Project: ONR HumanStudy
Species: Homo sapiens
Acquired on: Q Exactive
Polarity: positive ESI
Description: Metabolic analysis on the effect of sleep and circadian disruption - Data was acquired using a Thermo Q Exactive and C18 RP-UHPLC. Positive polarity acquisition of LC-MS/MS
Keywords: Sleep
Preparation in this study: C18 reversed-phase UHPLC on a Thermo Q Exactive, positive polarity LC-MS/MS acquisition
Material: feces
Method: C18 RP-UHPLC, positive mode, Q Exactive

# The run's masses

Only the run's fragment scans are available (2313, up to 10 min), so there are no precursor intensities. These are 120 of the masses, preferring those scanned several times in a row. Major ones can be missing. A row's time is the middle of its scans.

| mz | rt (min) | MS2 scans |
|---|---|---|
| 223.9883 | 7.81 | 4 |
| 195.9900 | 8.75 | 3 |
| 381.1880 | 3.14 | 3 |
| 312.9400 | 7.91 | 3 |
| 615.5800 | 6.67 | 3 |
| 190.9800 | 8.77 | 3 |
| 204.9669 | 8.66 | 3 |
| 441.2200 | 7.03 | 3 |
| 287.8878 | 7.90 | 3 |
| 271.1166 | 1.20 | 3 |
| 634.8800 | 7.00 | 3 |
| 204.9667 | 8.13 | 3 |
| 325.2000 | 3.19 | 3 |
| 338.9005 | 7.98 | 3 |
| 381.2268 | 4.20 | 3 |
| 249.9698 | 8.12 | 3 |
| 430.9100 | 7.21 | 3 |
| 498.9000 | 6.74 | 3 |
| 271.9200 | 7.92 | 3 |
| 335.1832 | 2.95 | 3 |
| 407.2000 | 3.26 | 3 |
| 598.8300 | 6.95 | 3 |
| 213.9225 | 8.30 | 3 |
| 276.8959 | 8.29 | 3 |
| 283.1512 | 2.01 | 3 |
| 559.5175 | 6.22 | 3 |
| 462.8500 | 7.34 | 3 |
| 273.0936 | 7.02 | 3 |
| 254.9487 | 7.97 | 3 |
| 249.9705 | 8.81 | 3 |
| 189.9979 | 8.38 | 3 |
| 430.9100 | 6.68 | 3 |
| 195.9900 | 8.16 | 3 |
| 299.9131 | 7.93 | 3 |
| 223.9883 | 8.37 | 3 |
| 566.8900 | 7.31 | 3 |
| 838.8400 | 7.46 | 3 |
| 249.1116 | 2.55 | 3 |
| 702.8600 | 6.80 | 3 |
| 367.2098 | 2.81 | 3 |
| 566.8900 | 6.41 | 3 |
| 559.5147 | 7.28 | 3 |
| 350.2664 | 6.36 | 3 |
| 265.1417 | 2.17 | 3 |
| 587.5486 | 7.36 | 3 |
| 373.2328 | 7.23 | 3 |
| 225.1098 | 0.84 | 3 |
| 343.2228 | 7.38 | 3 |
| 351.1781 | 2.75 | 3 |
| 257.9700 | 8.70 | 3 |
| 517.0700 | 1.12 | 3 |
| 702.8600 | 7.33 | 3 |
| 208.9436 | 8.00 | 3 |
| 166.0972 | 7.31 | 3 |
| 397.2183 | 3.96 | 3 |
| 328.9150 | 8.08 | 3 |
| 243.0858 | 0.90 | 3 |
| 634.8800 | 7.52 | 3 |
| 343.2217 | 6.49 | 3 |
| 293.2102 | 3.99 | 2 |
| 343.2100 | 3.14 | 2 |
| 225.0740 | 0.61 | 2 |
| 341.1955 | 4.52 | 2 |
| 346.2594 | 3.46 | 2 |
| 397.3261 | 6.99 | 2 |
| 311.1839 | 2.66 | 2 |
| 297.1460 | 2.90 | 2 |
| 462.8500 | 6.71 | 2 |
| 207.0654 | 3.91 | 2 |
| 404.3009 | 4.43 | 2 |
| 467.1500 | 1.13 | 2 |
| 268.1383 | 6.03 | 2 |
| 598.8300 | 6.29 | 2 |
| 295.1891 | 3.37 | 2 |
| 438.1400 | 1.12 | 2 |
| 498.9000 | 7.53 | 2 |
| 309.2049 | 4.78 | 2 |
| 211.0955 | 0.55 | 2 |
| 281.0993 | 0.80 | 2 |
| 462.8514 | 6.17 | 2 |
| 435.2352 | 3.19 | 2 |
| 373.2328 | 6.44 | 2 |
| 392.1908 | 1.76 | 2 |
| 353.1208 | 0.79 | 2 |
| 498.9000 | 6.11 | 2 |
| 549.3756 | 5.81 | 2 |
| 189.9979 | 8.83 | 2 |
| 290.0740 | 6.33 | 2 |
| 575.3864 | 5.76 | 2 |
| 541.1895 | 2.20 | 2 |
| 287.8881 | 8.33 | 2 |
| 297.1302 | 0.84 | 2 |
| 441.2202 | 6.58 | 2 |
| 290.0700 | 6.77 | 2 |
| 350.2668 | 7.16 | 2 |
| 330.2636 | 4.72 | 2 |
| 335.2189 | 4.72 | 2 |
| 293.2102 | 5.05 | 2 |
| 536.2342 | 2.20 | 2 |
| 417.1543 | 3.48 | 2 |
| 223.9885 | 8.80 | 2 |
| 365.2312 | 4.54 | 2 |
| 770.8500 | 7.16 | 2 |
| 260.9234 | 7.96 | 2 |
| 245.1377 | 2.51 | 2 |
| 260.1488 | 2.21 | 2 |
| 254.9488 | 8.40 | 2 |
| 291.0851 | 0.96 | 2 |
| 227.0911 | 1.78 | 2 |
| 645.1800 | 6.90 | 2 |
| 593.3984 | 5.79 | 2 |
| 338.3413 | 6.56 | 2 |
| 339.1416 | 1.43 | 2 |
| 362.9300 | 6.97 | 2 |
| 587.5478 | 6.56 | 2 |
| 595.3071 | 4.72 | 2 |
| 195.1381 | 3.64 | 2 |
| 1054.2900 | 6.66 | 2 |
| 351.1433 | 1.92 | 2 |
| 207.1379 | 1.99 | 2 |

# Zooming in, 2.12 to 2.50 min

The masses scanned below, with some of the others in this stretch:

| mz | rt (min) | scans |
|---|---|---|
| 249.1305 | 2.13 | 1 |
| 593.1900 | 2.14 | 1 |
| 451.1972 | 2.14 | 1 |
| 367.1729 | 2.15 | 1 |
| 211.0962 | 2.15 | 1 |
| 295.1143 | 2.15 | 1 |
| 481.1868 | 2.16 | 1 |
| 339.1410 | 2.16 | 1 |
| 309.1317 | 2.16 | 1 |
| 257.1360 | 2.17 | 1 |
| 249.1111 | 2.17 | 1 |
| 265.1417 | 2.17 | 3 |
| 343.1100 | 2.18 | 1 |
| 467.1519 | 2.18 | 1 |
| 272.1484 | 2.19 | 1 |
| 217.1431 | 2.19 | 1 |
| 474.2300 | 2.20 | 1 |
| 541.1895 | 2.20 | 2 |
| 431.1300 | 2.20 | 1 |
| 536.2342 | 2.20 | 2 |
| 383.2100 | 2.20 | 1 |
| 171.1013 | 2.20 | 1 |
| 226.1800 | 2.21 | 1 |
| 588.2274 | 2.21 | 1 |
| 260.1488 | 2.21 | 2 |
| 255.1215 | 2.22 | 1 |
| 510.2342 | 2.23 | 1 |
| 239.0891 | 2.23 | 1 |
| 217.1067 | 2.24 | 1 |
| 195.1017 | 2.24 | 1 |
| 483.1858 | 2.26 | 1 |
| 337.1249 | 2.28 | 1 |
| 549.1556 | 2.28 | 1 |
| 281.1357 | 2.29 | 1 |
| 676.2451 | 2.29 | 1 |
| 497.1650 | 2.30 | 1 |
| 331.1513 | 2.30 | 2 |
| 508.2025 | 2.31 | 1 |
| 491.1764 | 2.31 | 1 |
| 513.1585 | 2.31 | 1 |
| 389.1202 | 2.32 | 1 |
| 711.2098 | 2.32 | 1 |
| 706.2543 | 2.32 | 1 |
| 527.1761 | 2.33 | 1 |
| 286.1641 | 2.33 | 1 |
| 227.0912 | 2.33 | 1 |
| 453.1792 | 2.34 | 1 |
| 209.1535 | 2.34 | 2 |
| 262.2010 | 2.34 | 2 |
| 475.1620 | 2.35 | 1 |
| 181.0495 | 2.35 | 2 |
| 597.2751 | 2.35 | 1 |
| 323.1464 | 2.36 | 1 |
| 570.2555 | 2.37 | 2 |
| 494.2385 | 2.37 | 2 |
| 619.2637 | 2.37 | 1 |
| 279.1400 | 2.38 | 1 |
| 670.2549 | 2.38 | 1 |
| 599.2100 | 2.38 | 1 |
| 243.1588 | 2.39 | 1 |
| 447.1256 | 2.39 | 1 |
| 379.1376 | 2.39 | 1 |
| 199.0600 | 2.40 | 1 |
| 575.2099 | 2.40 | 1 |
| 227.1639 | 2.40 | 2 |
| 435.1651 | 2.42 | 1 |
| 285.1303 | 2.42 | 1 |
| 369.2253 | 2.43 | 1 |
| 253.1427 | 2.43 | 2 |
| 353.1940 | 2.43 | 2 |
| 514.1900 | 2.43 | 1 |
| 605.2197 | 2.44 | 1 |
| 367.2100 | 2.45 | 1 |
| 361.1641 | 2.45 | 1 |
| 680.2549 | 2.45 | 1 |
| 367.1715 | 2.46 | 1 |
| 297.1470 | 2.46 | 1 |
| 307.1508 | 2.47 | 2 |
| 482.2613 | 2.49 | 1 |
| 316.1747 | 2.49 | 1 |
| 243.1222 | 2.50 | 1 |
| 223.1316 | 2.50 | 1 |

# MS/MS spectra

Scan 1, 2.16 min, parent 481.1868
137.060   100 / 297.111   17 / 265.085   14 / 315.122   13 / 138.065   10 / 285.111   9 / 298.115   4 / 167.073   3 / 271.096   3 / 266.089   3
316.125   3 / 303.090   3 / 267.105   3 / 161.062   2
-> Tentative composition C27H29O8+.

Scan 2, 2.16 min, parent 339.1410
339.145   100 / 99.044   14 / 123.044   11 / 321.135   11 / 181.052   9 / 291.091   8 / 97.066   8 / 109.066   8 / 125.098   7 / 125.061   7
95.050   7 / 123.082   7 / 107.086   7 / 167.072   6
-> Fragments with one fitting formula: 109.066 C7H9O+, 107.086 C8H11+, 97.066 C6H9O+, 95.050 C6H7O+. No formula scored well. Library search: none.

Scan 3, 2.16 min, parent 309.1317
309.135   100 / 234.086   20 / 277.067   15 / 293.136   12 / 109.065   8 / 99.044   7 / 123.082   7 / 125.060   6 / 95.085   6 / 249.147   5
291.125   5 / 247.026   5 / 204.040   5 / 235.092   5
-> Fragments with one fitting formula: 95.085 C7H11+. No formula scored well. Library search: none.

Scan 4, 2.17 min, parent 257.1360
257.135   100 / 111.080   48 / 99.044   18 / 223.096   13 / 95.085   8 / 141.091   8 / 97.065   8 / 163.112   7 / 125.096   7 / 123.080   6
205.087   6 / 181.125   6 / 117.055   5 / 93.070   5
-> C11H22NaO5+; most likely C11H22O5 as [M+Na]+. No structure assigned. Another ion of the same compound would help confirm this.

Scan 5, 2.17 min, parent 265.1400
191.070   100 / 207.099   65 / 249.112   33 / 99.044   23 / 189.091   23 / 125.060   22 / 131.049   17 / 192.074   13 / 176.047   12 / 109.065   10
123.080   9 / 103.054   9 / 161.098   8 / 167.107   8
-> No formula scored well. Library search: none.

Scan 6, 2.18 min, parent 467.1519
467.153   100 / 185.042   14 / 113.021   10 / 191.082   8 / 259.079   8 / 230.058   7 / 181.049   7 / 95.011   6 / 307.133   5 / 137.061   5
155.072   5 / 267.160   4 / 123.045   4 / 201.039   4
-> Tentative composition C20H28NaO11+.

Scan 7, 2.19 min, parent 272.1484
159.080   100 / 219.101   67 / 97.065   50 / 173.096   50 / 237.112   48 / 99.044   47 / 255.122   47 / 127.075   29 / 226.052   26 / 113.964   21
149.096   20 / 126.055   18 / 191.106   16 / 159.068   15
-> Neutral losses: NH3 to 255.122, H2O + NH3 to 237.112. C13H22NO5+; most likely C13H18O5 as [M+NH4]+. No structure assigned.

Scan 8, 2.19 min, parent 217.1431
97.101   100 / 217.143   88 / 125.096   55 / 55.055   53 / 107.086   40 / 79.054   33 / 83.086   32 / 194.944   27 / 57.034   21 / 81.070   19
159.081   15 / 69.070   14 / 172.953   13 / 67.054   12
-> A weak lead: MG 8:0;O, C11H22O5, [M+H-H2O]+.

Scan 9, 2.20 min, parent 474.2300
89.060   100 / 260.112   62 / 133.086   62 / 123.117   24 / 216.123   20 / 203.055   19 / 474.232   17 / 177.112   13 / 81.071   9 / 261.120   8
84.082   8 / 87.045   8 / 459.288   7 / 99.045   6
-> Tentative composition C22H36NO10+.

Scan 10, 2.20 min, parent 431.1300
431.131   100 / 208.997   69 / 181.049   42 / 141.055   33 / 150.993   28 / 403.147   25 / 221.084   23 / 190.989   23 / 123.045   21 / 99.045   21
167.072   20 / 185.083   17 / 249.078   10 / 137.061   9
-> Fragments with one fitting formula: 123.045 C7H7O2+, 99.045 C5H7O2+. No formula scored well. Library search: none.

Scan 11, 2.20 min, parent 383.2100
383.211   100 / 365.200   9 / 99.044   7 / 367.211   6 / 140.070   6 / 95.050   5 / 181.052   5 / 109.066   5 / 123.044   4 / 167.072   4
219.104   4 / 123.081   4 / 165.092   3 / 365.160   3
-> Neutral losses: H2O to 365.200. Fragments with one fitting formula: 109.066 C7H9O+, 95.050 C6H7O+. No formula scored well. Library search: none.

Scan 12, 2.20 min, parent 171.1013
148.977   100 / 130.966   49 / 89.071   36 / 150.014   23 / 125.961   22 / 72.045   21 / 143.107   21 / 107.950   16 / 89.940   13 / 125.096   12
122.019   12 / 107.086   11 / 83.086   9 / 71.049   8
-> Neutral losses: CO to 143.107, CH2O2 + H2O to 107.086. Composition C9H15O3+; not identified further. This scan alone may not settle the call. Some main peaks are unassigned, so the spectrum may be mixed.

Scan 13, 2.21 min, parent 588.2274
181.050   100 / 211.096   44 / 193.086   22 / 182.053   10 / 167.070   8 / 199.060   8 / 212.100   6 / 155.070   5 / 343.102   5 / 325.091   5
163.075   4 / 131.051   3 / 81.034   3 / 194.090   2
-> C26H38NO14+; most likely C26H34O14 as [M+NH4]+. No structure assigned.

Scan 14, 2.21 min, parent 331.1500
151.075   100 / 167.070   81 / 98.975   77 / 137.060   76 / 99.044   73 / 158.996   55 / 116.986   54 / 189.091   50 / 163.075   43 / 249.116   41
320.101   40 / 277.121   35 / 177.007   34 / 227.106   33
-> Reads as calcium adduct ion (CaC14H29NO3S+).

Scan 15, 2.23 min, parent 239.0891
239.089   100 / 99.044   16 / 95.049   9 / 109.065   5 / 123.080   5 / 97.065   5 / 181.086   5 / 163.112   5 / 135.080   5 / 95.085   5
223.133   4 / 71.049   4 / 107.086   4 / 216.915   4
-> C10H16NaO5+; most likely C10H16O5 as [M+Na]+. No structure assigned.

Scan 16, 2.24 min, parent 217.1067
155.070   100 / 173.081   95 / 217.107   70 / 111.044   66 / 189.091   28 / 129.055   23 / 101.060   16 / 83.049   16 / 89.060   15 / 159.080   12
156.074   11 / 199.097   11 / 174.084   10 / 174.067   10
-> Appears at about the same time as scan 15, and together they fit one molecule, C10H16O5, as [M+Na]+ there and [M+H]+ here. Neutral losses: H2O to 199.097. [M+H]+ of C10H16O5; best candidate, uncertain: Lactone G (AA-DEG), O=C1CCCCC(=O)OCCOCCO1.
Candidates for C10H16O5 [M+H]+, with the chance of each:
Lactone G (AA-DEG), O=C1CCCCC(=O)OCCOCCO1: 0.61
none of these: 0.39

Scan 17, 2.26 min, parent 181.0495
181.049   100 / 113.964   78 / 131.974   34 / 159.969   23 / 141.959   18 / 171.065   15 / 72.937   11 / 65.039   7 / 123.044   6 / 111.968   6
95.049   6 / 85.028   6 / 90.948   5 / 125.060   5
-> Composition C9H9O4+; not identified further. Possibly formed in the source. Some main peaks are unassigned, so the spectrum may be mixed.

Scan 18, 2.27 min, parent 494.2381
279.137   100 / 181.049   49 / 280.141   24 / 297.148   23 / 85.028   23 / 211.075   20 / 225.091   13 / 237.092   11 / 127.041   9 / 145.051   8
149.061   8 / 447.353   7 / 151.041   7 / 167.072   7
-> C25H36NO9+; most likely C25H32O9 as [M+NH4]+. No structure assigned.

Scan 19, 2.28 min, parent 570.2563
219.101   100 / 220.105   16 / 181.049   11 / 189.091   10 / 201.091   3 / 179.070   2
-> Tentatively 5'-Methoxyisolariciresinol 3alpha-O-beta-glucopyranoside, COc1cc2c(cc1O)C(c1cc(OC)c(O)c(OC)c1)C(COC1OC(CO)C(O)C(O)C1O)C(CO)C2 or a related isomer (C27H36O12, [M+NH4]+). Class: Lignan glycosides.
Candidates for C27H36O12 [M+NH4]+, with the chance of each:
5'-Methoxyisolariciresinol 3alpha-O-beta-glucopyranoside, COc1cc2c(cc1O)C(c1cc(OC)c(O)c(OC)c1)C(COC1OC(CO)C(O)C(O)C1O)C(CO)C2: 0.18
Lyoniside, COc1cc(C2c3c(cc(OC)c(O)c3OC)CC(CO)C2COC2OCC(O)C(O)C2O)cc(OC)c1O: 0.13
none of these: 0.69

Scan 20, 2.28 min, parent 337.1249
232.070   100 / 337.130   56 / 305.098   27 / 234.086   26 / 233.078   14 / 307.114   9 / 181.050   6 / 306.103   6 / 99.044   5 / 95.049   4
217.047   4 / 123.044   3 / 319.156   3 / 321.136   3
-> Neutral losses: CH4O to 305.098. No formula scored well. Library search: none. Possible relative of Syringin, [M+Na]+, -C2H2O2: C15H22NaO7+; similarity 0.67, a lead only.

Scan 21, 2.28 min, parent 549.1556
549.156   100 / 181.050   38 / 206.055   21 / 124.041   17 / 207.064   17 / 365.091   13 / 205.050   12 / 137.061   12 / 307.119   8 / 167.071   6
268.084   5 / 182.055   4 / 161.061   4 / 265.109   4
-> C24H30NaO13+; most likely C24H30O13 as [M+Na]+. No structure assigned. Another ion of the same compound would help confirm this.

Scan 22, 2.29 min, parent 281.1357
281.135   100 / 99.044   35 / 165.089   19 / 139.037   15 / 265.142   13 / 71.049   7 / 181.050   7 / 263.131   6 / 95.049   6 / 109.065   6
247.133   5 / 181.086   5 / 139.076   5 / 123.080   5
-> No formula scored well. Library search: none.

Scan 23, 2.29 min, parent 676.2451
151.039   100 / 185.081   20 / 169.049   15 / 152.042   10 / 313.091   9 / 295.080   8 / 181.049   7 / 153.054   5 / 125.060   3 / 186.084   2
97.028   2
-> C29H42NO17+; most likely C29H38O17 as [M+NH4]+. No structure assigned. Class: Tannins.

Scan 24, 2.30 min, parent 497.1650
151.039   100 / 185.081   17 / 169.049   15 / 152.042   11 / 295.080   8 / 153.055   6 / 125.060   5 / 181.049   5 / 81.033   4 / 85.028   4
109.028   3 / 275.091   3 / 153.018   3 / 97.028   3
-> Tentatively COc1cc(C(=O)OCC2OC(Oc3cc(OC)c(OC)c(OC)c3)C(O)C(O)C2O)ccc1O or a related isomer (C23H28O12, [M+H]+). Class: Tannins.
Candidates for C23H28O12 [M+H]+, with the chance of each:
COc1cc(C(=O)OCC2OC(Oc3cc(OC)c(OC)c(OC)c3)C(O)C(O)C2O)ccc1O: 0.33
none of these: 0.67

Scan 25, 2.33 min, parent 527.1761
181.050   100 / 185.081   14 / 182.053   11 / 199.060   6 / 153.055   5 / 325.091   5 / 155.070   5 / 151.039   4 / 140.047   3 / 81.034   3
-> Comes out with scan 21, and the two masses fit one molecule, C24H30O13, as [M+Na]+ there and [M+H]+ here. Tentatively COc1cc(C(=O)OCC2OC(Oc3cc(OC)c(OC)c(OC)c3)C(O)C(O)C2O)cc(OC)c1O or a related isomer (C24H30O13, [M+H]+). Class: Tannins.
Candidates for C24H30O13 [M+H]+, with the chance of each:
COc1cc(C(=O)OCC2OC(Oc3cc(OC)c(OC)c(OC)c3)C(O)C(O)C2O)cc(OC)c1O: 0.12
COc1cc(OC)c(OC2OC(COC(=O)c3cc(OC)c(O)c(OC)c3)C(O)C(O)C2O)c(OC)c1 (in silico): 0.04
none of these: 0.84

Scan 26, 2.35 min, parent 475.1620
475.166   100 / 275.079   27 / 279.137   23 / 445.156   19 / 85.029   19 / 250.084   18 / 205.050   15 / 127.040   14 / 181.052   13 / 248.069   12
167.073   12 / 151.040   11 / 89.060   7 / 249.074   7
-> Fragments with one fitting formula: 89.060 C4H9O2+, 85.029 C4H5O2+. No formula scored well. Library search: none.

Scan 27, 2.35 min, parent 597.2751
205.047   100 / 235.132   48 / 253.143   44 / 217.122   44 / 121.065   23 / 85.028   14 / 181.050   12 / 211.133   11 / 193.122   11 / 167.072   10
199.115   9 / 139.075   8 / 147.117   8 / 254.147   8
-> Tentative composition C26H45O15+.

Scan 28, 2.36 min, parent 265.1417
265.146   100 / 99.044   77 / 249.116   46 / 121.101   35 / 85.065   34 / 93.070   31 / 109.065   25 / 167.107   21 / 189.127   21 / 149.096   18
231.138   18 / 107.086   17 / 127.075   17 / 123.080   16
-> Fragments with one fitting formula: 121.101 C9H13+, 107.086 C8H11+, 93.070 C7H9+. No formula scored well. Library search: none.

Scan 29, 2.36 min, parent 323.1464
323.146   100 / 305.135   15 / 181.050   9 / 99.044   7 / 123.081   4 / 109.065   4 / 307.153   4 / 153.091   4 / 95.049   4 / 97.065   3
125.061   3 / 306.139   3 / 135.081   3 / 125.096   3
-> Neutral losses: H2O to 305.135. C15H24NaO6+; most likely C15H24O6 as [M+Na]+. No structure assigned.

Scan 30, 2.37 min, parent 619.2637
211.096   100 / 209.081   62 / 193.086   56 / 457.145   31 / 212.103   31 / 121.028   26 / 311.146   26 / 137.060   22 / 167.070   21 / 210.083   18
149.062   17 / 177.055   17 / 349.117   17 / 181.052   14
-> Tentative composition C28H43O15+.

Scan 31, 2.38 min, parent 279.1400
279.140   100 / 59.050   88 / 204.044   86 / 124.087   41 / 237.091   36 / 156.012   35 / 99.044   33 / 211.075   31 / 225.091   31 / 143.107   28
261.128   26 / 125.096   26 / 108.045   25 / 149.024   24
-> Tentative composition C19H19O2+.

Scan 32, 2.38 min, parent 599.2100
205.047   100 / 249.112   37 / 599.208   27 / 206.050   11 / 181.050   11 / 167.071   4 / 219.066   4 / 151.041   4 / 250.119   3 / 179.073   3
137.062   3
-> C29H36NaO12+; most likely C29H36O12 as [M+Na]+. No structure assigned.

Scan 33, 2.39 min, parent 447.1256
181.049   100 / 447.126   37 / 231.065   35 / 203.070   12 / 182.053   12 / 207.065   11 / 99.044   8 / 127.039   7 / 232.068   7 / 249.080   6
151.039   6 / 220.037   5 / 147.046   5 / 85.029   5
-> Tentative composition C20H24NaO10+. Another ion of the same compound would help confirm this.

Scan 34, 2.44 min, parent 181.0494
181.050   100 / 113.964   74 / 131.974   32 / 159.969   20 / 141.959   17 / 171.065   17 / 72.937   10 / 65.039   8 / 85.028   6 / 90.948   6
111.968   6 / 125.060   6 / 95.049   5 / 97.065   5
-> Composition C9H9O4+; not identified further. Possibly formed in the source. Some main peaks are unassigned, so the spectrum may be mixed.

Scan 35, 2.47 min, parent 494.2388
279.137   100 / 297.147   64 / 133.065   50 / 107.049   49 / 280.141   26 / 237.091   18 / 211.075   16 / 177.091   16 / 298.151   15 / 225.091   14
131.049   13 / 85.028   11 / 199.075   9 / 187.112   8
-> C25H36NO9+; most likely C25H32O9 as [M+NH4]+. No structure assigned.

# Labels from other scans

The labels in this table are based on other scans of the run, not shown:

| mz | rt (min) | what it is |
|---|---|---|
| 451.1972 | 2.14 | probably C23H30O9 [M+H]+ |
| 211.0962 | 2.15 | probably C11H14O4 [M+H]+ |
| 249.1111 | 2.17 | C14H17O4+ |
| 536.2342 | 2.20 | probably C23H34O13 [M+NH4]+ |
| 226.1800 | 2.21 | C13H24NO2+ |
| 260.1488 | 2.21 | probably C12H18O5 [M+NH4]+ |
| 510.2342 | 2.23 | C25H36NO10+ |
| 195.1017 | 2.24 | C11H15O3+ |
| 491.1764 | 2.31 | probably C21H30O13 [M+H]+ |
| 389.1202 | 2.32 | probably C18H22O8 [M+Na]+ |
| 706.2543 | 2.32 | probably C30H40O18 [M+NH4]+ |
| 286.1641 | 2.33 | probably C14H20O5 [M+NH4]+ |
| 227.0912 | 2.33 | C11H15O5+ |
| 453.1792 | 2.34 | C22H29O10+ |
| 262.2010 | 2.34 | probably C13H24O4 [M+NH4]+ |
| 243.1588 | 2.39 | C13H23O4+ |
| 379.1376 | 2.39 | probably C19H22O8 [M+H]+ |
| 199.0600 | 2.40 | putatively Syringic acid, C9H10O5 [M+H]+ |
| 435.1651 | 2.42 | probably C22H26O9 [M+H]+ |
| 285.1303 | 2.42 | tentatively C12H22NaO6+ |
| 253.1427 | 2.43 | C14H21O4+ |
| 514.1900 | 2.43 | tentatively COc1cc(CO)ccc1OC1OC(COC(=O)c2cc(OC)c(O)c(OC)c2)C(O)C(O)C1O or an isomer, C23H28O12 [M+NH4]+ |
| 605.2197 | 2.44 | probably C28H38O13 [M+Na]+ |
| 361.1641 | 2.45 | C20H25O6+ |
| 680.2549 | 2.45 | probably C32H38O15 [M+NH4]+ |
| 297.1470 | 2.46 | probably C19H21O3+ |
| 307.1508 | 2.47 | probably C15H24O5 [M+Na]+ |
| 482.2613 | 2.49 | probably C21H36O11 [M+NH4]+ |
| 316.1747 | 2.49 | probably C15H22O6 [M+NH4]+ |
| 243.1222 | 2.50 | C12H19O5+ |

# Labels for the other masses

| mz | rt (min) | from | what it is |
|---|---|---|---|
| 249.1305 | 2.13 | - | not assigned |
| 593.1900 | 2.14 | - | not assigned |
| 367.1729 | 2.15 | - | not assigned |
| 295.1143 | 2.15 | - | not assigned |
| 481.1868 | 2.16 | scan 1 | tentatively C27H29O8+ |
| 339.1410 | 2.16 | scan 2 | not assigned |
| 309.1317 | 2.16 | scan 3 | not assigned |
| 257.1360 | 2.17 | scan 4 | probably C11H22O5 [M+Na]+ |
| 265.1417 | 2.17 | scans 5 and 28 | not assigned |
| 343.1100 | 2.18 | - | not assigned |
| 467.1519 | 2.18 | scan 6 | tentatively C20H28NaO11+ |
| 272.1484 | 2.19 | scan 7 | probably C13H18O5 [M+NH4]+ |
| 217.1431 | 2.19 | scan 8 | tentatively MG 8:0;O, C11H22O5 [M+H-H2O]+ |
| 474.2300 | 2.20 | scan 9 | tentatively C22H36NO10+ |
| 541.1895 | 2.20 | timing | probably [M+Na]+ of the molecule that gives 536.2342 (C23H34O13) |
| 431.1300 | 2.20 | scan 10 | not assigned |
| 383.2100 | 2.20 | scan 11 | not assigned |
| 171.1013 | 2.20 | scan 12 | probably C9H15O3+ (the spectrum may be mixed) |
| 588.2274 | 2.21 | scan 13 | probably C26H34O14 [M+NH4]+ |
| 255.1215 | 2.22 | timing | probably [M+H]+ of the molecule that gives 272.1484 (C13H18O5) |
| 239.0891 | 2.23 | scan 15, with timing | probably [M+Na]+ of the molecule that gives 217.1067 (tentatively Lactone G (AA-DEG)), usually a lab contaminant |
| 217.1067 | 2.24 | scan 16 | tentatively Lactone G (AA-DEG), C10H16O5 [M+H]+, usually a lab contaminant |
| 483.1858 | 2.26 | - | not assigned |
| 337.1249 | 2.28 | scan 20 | not assigned |
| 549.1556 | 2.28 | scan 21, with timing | probably [M+Na]+ of the molecule that gives 527.1761 (C24H30O13) |
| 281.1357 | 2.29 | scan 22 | not assigned |
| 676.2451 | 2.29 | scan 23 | probably C29H38O17 [M+NH4]+ |
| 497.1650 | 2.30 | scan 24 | tentatively COc1cc(C(=O)OCC2OC(Oc3cc(OC)c(OC)c(OC)c3)C(O)C(O)C2O)ccc1O or an isomer, C23H28O12 [M+H]+ |
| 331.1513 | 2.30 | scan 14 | probably a calcium adduct ion |
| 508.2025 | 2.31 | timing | probably [M+NH4]+ of the molecule that gives 491.1764 (C21H30O13) |
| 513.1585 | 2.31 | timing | probably [M+Na]+ of the molecule that gives 491.1764 (C21H30O13) |
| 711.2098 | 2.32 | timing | probably [M+Na]+ of the molecule that gives 706.2543 (C30H40O18) |
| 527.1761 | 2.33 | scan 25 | tentatively COc1cc(C(=O)OCC2OC(Oc3cc(OC)c(OC)c(OC)c3)C(O)C(O)C2O)cc(OC)c1O or an isomer, C24H30O13 [M+H]+ |
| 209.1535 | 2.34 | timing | probably [M+H-2H2O]+ of the molecule that gives 262.2010 (C13H24O4) |
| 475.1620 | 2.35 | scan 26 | not assigned |
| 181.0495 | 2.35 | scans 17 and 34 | probably C9H9O4+ (the spectrum may be mixed) |
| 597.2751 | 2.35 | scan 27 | tentatively C26H45O15+ |
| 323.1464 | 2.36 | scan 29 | probably C15H24O6 [M+Na]+ |
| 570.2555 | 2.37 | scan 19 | tentatively 5'-Methoxyisolariciresinol 3alpha-O-beta-glucopyranoside or an isomer, C27H36O12 [M+NH4]+ |
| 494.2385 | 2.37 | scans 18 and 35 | probably C25H32O9 [M+NH4]+ |
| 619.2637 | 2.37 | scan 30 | tentatively C28H43O15+ |
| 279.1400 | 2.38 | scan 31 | tentatively C19H19O2+ |
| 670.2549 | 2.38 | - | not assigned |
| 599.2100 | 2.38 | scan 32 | probably C29H36O12 [M+Na]+ |
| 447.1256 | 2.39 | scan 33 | tentatively C20H24NaO10+ |
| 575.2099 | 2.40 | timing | probably [M+Na]+ of the molecule that gives 570.2555 (C27H36O12) |
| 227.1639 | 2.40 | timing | probably [M+H-H2O]+ of the molecule that gives 262.2010 (C13H24O4) |
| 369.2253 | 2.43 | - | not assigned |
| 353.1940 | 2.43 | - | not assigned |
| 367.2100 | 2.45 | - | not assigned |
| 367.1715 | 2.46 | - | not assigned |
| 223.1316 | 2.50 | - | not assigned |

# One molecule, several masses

- At 2.19 min, 2 masses probably come from one molecule, C13H18O5: 272.1484 [M+NH4]+ and 255.1215 [M+H]+.
- At 2.20 min, 2 masses probably come from one molecule, C23H34O13: 536.2342 [M+NH4]+ and 541.1895 [M+Na]+.
- At 2.24 min, 2 masses probably come from one molecule, tentatively Lactone G (AA-DEG) (C10H16O5), usually a lab contaminant: 217.1067 [M+H]+ and 239.0891 [M+Na]+.
- At 2.31 min, 3 masses probably come from one molecule, C21H30O13: 491.1764 [M+H]+, 513.1585 [M+Na]+ and 508.2025 [M+NH4]+.
- At 2.32 min, 2 masses probably come from one molecule, C30H40O18: 706.2543 [M+NH4]+ and 711.2098 [M+Na]+.
- At 2.33 min, 2 masses probably come from one molecule, tentatively COc1cc(C(=O)OCC2OC(Oc3cc(OC)c(OC)c(OC)c3)C(O)C(O)C2O)cc(OC)c1O or an isomer (C24H30O13): 527.1761 [M+H]+ and 549.1556 [M+Na]+.
- At 2.34 min, 3 masses probably come from one molecule, C13H24O4: 262.2010 [M+NH4]+, 227.1639 [M+H-H2O]+ and 209.1535 [M+H-2H2O]+.
- At 2.37 min, 2 masses probably come from one molecule, tentatively 5'-Methoxyisolariciresinol 3alpha-O-beta-glucopyranoside or an isomer (C27H36O12): 570.2555 [M+NH4]+ and 575.2099 [M+Na]+.